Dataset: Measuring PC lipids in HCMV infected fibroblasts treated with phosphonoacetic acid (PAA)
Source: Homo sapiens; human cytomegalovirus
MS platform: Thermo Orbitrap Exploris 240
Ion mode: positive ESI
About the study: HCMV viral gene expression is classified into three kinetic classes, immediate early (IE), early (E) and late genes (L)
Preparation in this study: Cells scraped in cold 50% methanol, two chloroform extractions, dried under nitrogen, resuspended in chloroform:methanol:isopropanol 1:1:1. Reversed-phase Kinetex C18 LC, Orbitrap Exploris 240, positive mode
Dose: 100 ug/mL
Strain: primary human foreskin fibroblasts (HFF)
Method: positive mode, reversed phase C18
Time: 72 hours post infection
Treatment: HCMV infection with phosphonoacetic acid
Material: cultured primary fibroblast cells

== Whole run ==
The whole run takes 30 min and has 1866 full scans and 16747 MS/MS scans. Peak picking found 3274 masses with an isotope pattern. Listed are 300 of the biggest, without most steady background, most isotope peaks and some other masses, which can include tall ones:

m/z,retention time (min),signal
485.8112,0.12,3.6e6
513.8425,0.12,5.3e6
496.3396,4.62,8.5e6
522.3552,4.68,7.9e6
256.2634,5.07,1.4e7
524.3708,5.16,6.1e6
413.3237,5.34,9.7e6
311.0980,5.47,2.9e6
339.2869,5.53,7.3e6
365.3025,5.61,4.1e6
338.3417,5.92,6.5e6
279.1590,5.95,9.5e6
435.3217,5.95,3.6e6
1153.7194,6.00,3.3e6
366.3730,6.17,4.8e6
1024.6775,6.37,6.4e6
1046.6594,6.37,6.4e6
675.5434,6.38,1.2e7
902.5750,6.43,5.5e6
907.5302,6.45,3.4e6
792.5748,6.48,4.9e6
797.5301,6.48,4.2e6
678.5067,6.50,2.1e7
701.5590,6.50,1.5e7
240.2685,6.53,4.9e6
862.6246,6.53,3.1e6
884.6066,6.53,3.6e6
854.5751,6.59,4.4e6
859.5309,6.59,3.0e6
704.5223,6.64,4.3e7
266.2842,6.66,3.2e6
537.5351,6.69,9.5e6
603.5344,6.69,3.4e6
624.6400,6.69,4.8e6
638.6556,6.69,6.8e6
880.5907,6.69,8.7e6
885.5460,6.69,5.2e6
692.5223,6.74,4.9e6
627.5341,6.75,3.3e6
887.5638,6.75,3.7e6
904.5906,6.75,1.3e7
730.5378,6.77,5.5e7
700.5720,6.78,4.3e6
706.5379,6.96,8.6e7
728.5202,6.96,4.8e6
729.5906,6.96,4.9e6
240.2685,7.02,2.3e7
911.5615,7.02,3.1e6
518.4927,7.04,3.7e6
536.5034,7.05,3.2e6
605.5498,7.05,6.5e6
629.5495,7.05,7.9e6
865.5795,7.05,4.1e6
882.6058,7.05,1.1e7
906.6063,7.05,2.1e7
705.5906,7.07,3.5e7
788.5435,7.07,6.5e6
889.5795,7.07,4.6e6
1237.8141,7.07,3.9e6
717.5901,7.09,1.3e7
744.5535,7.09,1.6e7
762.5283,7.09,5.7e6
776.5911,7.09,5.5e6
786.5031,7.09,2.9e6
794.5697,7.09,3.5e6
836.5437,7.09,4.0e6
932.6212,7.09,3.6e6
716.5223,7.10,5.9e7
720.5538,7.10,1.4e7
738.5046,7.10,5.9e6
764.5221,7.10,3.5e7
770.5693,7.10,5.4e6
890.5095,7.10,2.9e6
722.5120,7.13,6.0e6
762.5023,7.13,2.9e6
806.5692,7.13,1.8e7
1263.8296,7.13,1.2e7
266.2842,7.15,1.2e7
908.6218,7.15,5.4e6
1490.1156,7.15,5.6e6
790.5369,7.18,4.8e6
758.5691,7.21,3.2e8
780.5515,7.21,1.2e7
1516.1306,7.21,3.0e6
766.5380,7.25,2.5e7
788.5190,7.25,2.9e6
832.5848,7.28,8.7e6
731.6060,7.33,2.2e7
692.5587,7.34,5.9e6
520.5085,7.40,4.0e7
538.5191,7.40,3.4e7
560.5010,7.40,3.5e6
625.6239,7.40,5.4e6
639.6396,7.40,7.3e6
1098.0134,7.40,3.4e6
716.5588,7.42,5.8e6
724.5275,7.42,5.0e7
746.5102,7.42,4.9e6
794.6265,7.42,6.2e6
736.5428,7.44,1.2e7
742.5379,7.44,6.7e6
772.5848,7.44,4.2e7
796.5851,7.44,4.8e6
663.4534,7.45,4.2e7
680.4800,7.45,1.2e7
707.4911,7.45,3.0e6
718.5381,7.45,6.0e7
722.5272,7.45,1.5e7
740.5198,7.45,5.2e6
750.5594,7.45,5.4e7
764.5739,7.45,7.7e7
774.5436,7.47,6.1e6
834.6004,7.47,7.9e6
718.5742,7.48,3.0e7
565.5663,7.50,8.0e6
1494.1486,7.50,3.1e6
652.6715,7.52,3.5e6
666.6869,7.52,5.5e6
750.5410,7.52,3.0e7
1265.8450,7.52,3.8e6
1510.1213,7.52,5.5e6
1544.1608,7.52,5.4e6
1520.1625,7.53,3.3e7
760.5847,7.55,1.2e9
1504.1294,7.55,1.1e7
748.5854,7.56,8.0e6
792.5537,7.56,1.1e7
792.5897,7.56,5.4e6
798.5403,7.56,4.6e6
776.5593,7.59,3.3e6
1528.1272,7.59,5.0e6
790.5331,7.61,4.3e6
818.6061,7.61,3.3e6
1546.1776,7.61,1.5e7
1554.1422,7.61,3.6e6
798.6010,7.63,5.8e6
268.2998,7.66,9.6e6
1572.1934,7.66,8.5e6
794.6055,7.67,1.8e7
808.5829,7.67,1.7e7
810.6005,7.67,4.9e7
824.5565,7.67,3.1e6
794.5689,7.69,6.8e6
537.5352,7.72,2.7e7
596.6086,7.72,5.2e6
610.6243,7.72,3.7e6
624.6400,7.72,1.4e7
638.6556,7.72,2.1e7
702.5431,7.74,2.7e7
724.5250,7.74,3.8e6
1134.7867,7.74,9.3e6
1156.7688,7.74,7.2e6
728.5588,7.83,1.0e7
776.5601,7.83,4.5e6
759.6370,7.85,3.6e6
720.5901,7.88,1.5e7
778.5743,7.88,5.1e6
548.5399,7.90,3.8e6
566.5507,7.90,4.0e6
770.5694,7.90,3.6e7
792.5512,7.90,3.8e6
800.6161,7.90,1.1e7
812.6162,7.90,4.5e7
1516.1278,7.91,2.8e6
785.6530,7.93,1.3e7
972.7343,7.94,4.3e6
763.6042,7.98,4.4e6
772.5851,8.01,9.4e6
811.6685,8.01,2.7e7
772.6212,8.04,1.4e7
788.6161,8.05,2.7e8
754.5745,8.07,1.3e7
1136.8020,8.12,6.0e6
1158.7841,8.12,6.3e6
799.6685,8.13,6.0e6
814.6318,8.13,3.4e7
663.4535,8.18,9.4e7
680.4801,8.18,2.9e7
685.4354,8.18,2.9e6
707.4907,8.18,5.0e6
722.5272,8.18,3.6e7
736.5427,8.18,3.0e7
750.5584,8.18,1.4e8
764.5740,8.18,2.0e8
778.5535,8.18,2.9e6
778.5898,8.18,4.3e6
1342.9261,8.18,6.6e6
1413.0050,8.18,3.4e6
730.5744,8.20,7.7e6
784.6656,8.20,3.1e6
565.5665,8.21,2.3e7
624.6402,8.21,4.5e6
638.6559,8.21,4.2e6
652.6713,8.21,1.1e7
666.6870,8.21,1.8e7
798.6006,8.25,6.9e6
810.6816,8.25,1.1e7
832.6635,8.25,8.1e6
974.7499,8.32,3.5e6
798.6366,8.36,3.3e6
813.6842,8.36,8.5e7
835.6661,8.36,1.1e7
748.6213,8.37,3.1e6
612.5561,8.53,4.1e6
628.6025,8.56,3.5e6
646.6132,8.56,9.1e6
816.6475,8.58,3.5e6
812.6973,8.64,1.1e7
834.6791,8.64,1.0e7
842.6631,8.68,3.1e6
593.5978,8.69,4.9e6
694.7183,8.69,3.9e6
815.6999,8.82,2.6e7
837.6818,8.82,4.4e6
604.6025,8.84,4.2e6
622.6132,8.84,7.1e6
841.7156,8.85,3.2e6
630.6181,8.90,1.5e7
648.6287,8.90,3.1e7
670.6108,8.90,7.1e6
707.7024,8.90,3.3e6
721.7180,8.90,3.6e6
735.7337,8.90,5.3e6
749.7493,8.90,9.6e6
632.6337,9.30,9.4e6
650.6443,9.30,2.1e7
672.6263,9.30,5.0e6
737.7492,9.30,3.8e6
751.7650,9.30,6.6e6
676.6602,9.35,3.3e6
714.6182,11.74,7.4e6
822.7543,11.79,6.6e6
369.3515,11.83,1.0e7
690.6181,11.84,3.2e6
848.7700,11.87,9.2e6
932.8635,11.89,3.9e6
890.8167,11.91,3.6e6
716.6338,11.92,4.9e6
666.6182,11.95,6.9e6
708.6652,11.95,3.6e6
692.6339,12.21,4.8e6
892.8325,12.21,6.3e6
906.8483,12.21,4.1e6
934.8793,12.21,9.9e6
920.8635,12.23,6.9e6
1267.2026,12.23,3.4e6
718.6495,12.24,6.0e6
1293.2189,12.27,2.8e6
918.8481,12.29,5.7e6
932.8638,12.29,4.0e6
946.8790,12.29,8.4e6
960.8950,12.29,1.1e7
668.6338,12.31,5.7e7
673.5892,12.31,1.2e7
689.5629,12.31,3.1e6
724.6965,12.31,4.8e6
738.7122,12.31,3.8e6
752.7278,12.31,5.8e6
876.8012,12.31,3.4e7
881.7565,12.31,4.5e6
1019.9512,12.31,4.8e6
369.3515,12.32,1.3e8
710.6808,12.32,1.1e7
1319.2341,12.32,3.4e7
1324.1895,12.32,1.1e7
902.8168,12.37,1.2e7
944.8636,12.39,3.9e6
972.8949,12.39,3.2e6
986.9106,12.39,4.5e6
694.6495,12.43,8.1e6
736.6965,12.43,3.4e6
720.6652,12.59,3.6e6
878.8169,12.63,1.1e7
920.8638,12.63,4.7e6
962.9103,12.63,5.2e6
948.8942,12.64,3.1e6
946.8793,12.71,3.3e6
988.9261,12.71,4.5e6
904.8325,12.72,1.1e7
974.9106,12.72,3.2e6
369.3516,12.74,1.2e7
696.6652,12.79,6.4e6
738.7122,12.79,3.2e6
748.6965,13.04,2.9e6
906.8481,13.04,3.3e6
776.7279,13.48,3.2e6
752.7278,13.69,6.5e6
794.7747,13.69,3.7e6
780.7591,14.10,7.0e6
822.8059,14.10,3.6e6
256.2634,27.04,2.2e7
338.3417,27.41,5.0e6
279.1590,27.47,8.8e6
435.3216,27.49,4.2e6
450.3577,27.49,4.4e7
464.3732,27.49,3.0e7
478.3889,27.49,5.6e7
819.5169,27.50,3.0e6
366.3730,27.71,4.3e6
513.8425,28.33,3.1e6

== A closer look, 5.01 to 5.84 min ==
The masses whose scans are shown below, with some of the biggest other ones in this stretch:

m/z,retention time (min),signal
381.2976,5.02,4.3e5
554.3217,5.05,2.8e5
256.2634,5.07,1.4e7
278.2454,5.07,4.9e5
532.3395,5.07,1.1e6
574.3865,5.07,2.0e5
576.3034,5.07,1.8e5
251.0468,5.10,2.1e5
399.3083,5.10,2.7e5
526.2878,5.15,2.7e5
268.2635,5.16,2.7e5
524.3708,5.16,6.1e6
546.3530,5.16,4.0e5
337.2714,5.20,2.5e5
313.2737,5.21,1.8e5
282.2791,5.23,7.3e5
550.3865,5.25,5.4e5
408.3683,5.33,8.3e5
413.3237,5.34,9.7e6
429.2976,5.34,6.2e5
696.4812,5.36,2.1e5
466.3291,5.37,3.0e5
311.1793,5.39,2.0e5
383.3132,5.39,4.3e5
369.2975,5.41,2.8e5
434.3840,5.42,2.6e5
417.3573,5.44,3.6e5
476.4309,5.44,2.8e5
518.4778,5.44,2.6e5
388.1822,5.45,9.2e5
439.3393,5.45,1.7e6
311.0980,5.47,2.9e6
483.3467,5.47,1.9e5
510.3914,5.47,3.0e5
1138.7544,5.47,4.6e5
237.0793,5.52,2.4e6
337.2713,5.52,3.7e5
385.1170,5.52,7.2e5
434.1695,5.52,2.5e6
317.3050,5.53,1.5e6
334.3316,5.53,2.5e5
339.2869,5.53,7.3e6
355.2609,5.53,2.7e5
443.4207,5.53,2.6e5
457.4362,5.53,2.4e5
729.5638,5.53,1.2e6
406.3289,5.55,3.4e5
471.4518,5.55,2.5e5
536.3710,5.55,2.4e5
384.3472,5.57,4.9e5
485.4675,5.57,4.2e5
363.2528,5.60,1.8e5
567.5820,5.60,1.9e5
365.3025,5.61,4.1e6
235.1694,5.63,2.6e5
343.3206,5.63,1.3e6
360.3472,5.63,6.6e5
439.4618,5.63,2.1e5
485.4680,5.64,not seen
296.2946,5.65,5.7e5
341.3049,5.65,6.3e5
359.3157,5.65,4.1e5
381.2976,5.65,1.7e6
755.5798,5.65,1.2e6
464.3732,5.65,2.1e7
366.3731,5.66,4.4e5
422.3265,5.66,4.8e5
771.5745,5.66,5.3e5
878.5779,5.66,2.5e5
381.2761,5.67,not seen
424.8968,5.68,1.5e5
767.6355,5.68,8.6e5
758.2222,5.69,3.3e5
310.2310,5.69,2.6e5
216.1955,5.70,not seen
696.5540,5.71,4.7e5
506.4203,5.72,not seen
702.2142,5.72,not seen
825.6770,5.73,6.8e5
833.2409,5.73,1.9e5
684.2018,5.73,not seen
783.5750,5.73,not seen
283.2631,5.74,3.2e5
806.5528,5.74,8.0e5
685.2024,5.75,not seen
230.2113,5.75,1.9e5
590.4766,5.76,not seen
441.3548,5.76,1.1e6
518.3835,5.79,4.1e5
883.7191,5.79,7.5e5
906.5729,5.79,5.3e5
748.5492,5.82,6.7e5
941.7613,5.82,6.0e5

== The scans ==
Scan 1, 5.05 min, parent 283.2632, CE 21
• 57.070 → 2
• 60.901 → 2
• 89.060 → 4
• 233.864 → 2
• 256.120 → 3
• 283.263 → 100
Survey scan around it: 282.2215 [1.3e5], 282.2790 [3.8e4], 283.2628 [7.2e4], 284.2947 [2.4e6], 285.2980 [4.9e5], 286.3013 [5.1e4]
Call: Ion formula probably C18H35O2+.

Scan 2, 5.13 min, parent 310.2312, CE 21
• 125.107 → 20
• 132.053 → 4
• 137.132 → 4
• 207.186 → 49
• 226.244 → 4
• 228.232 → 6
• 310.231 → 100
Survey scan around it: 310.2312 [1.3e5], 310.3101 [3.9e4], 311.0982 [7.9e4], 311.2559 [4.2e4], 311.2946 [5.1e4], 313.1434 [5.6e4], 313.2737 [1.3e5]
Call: Ion formula probably C17H32N3S+.
Annotated peaks: 310.231 C17H32N3S+ (precursor) | 207.186 C13H23N2+ | 137.132 C10H17+ | 125.107 C7H13N2+

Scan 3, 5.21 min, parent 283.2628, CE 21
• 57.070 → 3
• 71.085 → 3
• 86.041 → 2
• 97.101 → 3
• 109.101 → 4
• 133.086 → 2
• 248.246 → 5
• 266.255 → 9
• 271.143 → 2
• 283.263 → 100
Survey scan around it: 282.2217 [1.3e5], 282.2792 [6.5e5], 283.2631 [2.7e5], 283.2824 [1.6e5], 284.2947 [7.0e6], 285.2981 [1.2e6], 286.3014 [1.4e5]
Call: The ion is C18H35O2+. This scan alone may not settle the call.

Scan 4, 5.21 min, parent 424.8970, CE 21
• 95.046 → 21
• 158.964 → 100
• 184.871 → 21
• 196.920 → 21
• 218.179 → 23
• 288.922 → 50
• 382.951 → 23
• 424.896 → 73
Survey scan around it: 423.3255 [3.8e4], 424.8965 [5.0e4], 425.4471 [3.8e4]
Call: Reads as inorganic or metal-containing ion.

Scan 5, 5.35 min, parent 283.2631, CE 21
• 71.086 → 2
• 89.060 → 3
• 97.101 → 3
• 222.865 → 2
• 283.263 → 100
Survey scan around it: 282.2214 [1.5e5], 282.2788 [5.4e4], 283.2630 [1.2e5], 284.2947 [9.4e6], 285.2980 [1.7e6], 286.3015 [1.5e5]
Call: The ion is C18H35O2+.
Annotated peaks: 283.263 C18H35O2+ (precursor) | 97.101 C7H13+ | 71.086 C5H11+

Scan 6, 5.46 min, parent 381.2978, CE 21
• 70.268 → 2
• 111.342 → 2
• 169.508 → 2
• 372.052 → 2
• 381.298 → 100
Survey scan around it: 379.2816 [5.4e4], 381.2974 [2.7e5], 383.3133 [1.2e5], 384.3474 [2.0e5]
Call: The ion is C21H42NaO4+. Another ion of the same compound would help confirm this.

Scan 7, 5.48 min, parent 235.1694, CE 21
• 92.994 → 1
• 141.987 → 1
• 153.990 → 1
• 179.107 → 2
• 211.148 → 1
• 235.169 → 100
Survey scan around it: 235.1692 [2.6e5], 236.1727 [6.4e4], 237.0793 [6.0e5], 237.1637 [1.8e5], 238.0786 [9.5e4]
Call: The ion is C15H23O2+. This scan alone may not settle the call.

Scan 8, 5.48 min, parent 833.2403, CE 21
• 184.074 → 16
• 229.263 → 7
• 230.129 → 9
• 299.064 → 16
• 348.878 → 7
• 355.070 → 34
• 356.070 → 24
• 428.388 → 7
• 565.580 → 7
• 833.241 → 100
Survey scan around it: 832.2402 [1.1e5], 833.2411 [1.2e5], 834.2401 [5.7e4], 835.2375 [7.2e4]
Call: Reads as siloxane background ion.

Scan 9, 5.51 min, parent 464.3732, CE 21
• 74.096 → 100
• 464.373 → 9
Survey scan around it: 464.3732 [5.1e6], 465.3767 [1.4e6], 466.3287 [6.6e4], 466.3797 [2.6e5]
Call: Ion formula probably C28H50NO4+.
Annotated peaks: 464.373 C28H50NO4+ (precursor) | 74.096 C4H12N+

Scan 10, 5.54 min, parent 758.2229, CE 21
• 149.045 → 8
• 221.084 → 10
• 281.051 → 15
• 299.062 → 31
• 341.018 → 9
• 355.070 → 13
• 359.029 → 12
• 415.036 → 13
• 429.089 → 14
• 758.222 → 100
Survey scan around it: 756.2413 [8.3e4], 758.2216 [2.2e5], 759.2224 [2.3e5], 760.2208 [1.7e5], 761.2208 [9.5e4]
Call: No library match. No formula scored well.

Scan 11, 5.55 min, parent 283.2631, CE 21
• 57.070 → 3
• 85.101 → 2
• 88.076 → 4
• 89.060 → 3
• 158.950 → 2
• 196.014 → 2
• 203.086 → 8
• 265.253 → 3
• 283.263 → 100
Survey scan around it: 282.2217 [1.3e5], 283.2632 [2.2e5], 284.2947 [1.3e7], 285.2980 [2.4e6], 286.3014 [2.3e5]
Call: The ion is C18H35O2+. This scan alone may not settle the call.

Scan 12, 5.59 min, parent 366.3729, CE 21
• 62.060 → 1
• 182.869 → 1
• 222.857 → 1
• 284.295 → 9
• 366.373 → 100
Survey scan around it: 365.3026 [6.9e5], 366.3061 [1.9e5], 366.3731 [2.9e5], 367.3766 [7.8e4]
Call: Ion formula probably C24H48NO+.
Annotated peaks: 366.373 C24H48NO+ (precursor) | 284.295 C18H38NO+ | 62.060 C2H8NO+

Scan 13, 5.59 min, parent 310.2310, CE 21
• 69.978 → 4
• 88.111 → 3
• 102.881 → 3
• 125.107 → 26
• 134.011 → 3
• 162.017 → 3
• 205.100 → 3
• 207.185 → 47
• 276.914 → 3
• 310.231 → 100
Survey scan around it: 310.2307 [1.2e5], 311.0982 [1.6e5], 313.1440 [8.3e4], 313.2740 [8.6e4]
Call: Ion formula probably C17H32N3S+. This scan alone may not settle the call.
Annotated peaks: 310.231 C17H32N3S+ (precursor) | 207.185 C13H23N2+ | 125.107 C7H13N2+

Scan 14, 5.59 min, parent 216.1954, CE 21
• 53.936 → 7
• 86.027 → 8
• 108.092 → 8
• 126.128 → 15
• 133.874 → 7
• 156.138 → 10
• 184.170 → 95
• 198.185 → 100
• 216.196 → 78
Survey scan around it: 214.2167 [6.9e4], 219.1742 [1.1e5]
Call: C12H26NO2+; most likely C12H25NO2 as [M+H]+. No structure assigned.
Annotated peaks: 216.196 C12H26NO2+ (precursor) | 198.185 C12H24NO+ | 184.170 C11H22NO+ | 156.138 C9H18NO+ | 126.128 C8H16N+

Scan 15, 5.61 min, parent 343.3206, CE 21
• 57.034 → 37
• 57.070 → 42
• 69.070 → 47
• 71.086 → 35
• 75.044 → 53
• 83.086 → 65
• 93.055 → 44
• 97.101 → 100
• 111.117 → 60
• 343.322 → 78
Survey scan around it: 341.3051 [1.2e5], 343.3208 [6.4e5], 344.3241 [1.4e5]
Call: Likely the lipid MG O-18:1 (C21H42O3, [M+H]+).
Annotated peaks: 343.322 C21H43O3+ (precursor) | 111.117 C8H15+ | 97.101 C7H13+ | 93.055 C3H9O3+ | 83.086 C6H11+ | 75.044 C3H7O2+ | 71.086 C5H11+ | 69.070 C5H9+ | 57.070 C4H9+ | 57.034 C3H5O+

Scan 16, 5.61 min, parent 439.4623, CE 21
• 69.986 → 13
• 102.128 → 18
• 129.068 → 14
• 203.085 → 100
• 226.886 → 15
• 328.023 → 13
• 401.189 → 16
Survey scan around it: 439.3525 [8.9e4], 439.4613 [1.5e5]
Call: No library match. Ranked ion formulas (unconfirmed): C28H59N2O+, score 0.27.

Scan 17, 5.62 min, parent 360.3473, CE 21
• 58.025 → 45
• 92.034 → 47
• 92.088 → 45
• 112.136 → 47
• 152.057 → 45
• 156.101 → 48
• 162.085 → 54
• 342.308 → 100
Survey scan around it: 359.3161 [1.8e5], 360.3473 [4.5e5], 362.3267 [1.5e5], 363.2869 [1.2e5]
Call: The ion is C21H46NO3+. Another ion of the same compound would help confirm this.

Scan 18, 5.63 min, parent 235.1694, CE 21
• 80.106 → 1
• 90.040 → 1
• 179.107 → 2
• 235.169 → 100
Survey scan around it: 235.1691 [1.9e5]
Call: Ion formula probably C15H23O2+.

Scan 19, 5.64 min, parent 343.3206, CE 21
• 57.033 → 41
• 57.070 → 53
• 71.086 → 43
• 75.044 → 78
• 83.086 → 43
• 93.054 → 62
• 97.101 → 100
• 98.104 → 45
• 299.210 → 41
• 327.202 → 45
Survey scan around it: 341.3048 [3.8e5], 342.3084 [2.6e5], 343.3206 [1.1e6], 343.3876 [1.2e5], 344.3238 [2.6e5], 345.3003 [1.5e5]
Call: A weak lead: MG O-18:1, C21H42O3, [M+H]+.
Annotated peaks: 97.101 C7H13+ | 93.054 C3H9O3+ | 83.086 C6H11+ | 75.044 C3H7O2+ | 71.086 C5H11+ | 57.070 C4H9+ | 57.033 C3H5O+

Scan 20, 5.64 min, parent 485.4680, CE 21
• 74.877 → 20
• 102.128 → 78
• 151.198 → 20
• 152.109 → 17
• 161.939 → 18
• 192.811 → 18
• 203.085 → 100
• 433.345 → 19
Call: Ion formula probably C29H61N2O3+. This scan alone may not settle the call.

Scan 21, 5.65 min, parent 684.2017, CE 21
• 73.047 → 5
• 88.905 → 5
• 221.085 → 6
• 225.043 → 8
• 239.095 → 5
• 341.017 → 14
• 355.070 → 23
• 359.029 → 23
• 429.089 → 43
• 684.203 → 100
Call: Reads as siloxane background ion.

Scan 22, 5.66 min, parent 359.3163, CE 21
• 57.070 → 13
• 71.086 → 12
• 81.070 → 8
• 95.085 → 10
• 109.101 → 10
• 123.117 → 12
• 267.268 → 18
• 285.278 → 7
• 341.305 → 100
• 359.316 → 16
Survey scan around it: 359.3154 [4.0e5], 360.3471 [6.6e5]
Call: This mass peaks at the same time as that of scan 6, and the two masses fit one molecule, C21H42O4, as [M+Na]+ there and [M+H]+ here. [M+H]+ of C21H42O4. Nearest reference: MG 18:0; the fit is partial.
Annotated peaks: 359.316 C21H43O4+ (precursor) | 341.305 C21H41O3+ | 285.278 C18H37O2+ | 267.268 C18H35O+ | 123.117 C9H15+ | 109.101 C8H13+ | 95.085 C7H11+ | 81.070 C6H9+ | 71.086 C5H11+ | 57.070 C4H9+

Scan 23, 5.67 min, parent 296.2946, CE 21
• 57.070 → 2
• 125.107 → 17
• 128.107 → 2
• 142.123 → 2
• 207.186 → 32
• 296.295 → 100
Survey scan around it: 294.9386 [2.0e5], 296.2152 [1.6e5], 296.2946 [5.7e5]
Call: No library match. No formula scored well.

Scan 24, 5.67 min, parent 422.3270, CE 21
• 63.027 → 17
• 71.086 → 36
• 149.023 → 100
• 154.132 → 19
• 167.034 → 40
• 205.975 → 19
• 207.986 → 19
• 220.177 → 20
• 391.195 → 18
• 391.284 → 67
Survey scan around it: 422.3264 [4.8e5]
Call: The ion is C25H44NO4+. This scan alone may not settle the call.
Annotated peaks: 391.284 C24H39O4+ | 167.034 C8H7O4+ | 149.023 C8H5O3+ | 71.086 C5H11+

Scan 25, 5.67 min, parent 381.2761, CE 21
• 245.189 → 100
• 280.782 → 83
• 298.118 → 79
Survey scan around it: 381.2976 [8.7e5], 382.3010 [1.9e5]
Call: Ion formula probably C21H42KO3+. Another ion of the same compound would help confirm this.

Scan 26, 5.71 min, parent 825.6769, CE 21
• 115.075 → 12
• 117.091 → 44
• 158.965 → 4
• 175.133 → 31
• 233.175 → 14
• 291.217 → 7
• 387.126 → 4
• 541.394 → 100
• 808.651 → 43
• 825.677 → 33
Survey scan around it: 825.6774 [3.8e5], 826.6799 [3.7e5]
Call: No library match. No formula scored well. Precursor loses NH3 to 808.651.

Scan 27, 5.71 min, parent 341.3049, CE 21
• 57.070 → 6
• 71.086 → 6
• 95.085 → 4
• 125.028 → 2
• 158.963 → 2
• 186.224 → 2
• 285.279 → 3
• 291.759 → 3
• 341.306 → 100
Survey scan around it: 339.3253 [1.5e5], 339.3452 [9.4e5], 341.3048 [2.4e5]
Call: Elutes with scan 22, and the two masses fit one molecule, C21H42O4, as [M+H]+ there and [M+H-H2O]+ here. So this ion is probably C21H41O3+.
Annotated peaks: 341.306 C21H41O3+ (precursor) | 285.279 C18H37O2+ | 95.085 C7H11+ | 71.086 C5H11+ | 57.070 C4H9+

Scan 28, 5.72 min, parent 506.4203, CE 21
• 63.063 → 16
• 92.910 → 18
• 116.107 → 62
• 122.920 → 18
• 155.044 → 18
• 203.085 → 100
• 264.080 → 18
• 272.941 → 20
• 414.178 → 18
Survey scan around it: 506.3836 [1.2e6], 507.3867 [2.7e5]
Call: Ion formula probably C31H56NO4+.

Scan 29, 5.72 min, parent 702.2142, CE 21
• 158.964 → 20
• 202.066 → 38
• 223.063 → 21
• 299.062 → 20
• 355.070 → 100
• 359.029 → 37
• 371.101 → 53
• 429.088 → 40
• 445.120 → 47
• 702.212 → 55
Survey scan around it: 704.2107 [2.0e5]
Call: Reads as siloxane background ion. This scan alone may not settle the call.

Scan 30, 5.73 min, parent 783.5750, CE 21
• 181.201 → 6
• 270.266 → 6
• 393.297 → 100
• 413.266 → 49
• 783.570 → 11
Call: C46H80NaO8+; most likely C46H80O8 as [M+Na]+. No structure assigned. This scan alone may not settle the call.
Annotated peaks: 783.570 C46H80NaO8+ (precursor) | 413.266 C24H38NaO4+ | 393.297 C22H42NaO4+

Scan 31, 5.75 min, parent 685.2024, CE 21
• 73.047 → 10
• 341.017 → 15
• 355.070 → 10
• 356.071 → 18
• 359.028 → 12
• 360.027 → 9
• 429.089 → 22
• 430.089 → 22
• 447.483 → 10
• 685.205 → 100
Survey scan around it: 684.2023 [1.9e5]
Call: Reads as siloxane background ion. This scan alone may not settle the call.

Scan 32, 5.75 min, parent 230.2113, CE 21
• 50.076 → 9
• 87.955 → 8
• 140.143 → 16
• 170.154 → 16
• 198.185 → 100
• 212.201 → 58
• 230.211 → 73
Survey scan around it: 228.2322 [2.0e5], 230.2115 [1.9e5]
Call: C13H28NO2+; most likely C13H27NO2 as [M+H]+. No structure assigned.
Annotated peaks: 230.211 C13H28NO2+ (precursor) | 212.201 C13H26NO+ | 198.185 C12H24NO+ | 170.154 C10H20NO+ | 140.143 C9H18N+

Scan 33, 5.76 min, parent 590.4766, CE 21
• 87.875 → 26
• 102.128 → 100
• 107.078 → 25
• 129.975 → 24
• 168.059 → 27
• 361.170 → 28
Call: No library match. Ranked ion formulas (unconfirmed): C36H64NO5+, score 0.10.

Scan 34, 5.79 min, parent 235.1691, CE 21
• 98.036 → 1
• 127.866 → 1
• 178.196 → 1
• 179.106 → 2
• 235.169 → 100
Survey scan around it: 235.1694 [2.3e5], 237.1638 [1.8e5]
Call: Ion formula probably C15H23O2+.
Annotated peaks: 235.169 C15H23O2+ (precursor) | 179.106 C11H15O2+

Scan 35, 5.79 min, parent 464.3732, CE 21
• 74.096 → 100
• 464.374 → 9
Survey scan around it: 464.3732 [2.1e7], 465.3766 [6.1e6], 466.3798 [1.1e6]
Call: Ion formula probably C28H50NO4+.
Annotated peaks: 464.374 C28H50NO4+ (precursor) | 74.096 C4H12N+

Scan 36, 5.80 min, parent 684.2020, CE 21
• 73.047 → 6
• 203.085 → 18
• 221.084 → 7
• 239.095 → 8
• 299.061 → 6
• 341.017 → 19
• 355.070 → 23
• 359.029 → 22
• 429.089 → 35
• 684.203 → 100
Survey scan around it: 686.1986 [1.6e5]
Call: Reads as siloxane background ion.

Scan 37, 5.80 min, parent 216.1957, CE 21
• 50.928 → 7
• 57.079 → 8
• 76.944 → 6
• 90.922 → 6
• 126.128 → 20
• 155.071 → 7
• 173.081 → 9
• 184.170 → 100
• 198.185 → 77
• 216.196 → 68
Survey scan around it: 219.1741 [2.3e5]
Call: C12H26NO2+; most likely C12H25NO2 as [M+H]+. No structure assigned.
Annotated peaks: 216.196 C12H26NO2+ (precursor) | 198.185 C12H24NO+ | 184.170 C11H22NO+ | 126.128 C8H16N+

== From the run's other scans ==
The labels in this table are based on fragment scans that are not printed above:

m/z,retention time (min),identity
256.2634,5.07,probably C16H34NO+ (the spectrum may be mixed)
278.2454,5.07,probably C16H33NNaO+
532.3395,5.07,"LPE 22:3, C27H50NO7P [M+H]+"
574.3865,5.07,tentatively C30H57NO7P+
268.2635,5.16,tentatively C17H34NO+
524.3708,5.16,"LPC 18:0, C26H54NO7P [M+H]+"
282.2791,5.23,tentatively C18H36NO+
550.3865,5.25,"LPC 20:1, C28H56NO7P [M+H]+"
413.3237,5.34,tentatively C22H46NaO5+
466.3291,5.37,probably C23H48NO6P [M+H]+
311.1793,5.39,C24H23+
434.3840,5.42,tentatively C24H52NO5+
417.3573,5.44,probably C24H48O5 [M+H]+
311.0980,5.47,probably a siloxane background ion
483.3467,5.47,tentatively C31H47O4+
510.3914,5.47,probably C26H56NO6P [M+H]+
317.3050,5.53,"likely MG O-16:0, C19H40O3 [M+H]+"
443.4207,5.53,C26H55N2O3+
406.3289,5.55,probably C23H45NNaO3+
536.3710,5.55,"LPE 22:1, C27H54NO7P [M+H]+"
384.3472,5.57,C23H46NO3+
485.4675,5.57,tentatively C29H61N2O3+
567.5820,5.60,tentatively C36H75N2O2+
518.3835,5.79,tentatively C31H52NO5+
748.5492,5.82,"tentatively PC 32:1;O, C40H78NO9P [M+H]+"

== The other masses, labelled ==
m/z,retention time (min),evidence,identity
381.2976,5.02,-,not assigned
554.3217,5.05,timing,probably [M+Na]+ of the molecule that gives 532.3395 (LPE 22:3)
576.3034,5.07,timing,probably [M+2Na-H]+ of the molecule that gives 532.3395 (LPE 22:3)
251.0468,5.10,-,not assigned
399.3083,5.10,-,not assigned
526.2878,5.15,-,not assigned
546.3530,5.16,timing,probably [M+Na]+ of the molecule that gives 524.3708 (LPC 18:0)
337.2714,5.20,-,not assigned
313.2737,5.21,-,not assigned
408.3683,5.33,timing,probably [M+NH4]+ of the molecule that gives 413.3237 (tentatively C22H46O5)
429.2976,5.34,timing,probably [M+K]+ of the molecule that gives 413.3237 (tentatively C22H46O5)
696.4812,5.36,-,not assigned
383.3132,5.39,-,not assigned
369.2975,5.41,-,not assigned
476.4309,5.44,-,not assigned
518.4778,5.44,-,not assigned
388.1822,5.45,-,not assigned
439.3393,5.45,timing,probably [M+Na]+ of the molecule that gives 417.3573 (C24H48O5)
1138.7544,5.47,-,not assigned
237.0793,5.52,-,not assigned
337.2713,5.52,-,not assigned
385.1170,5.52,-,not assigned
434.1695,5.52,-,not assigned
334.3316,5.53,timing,probably [M+NH4]+ of the molecule that gives 317.3050 (likely MG O-16:0)
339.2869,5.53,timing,probably [M+Na]+ of the molecule that gives 317.3050 (likely MG O-16:0)
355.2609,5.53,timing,probably [M+K]+ of the molecule that gives 317.3050 (likely MG O-16:0)
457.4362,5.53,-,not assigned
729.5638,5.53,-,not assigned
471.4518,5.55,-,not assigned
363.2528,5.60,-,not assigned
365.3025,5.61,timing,probably [M+Na]+ of the molecule that gives 343.3206 (likely MG O-18:1)
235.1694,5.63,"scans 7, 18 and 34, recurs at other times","probably C15H23O2+ (perhaps background, or a peak's tail)"
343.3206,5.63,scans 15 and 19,"likely MG O-18:1, C21H42O3 [M+H]+"
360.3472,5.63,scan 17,probably C21H46NO3+
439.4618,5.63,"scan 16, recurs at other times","not assigned (perhaps background, or a peak's tail)"
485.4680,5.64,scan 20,"tentatively C29H61N2O3+ (not in the survey scan, so doubtful)"
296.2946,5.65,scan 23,not assigned
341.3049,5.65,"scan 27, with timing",probably [M+H-H2O]+ of the molecule that gives 359.3157 (tentatively MG 18:0 or an isomer)
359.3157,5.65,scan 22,"tentatively MG 18:0 or an isomer, C21H42O4 [M+H]+"
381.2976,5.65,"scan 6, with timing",probably [M+Na]+ of the molecule that gives 359.3157 (tentatively MG 18:0 or an isomer)
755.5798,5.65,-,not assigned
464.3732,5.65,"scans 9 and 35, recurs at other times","tentatively C28H50NO4+ (perhaps background, or a peak's tail)"
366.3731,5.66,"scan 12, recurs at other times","tentatively C24H48NO+ (perhaps background, or a peak's tail)"
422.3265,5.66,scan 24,probably C25H44NO4+
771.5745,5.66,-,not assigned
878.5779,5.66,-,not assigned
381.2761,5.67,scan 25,"tentatively C21H42KO3+ (not in the survey scan, so doubtful)"
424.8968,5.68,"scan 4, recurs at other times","probably an inorganic or metal-containing ion (perhaps background, or a peak's tail)"
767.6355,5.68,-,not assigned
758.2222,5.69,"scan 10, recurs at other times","not assigned (perhaps background, or a peak's tail)"
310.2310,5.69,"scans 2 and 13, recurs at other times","tentatively C17H32N3S+ (perhaps background, or a peak's tail)"
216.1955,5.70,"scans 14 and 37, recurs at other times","probably C12H25NO2 [M+H]+ (not in the survey scan, so doubtful) (perhaps background, or a peak's tail)"
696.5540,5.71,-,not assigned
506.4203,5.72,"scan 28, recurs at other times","tentatively C31H56NO4+ (not in the survey scan, so doubtful) (perhaps background, or a peak's tail)"
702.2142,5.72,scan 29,"probably a siloxane background ion (not in the survey scan, so doubtful)"
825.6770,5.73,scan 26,not assigned
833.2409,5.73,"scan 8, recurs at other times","probably a siloxane background ion (perhaps background, or a peak's tail)"
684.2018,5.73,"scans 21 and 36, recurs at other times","probably a siloxane background ion (not in the survey scan, so doubtful) (perhaps background, or a peak's tail)"
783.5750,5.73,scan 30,"probably C46H80O8 [M+Na]+ (not in the survey scan, so doubtful)"
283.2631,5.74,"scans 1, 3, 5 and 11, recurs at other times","tentatively C18H35O2+ (perhaps background, or a peak's tail)"
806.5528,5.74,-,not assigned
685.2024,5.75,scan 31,"probably a siloxane background ion (not in the survey scan, so doubtful)"
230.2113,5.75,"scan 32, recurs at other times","probably C13H27NO2 [M+H]+ (perhaps background, or a peak's tail)"
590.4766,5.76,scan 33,not assigned
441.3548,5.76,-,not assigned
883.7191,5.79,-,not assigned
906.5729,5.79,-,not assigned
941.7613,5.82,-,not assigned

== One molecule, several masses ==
- At 5.07 min, 3 masses probably come from one molecule, LPE 22:3 (C27H50NO7P): 532.3395 [M+H]+, 554.3217 [M+Na]+ and 576.3034 [M+2Na-H]+.
- At 5.16 min, 2 masses probably come from one molecule, LPC 18:0 (C26H54NO7P): 524.3708 [M+H]+ and 546.3530 [M+Na]+.
- At 5.34 min, 3 masses probably come from one molecule, C22H46O5: 413.3237 [M+Na]+, 408.3683 [M+NH4]+ and 429.2976 [M+K]+.
- At 5.44 min, 2 masses probably come from one molecule, C24H48O5: 417.3573 [M+H]+ and 439.3393 [M+Na]+.
- At 5.53 min, 4 masses probably come from one molecule, likely MG O-16:0 (C19H40O3): 317.3050 [M+H]+, 339.2869 [M+Na]+, 334.3316 [M+NH4]+ and 355.2609 [M+K]+.
- At 5.63 min, 2 masses probably come from one molecule, likely MG O-18:1 (C21H42O3): 343.3206 [M+H]+ and 365.3025 [M+Na]+.
- At 5.65 min, 3 masses probably come from one molecule, tentatively MG 18:0 or an isomer (C21H42O4): 359.3157 [M+H]+, 381.2976 [M+Na]+ and 341.3049 [M+H-H2O]+.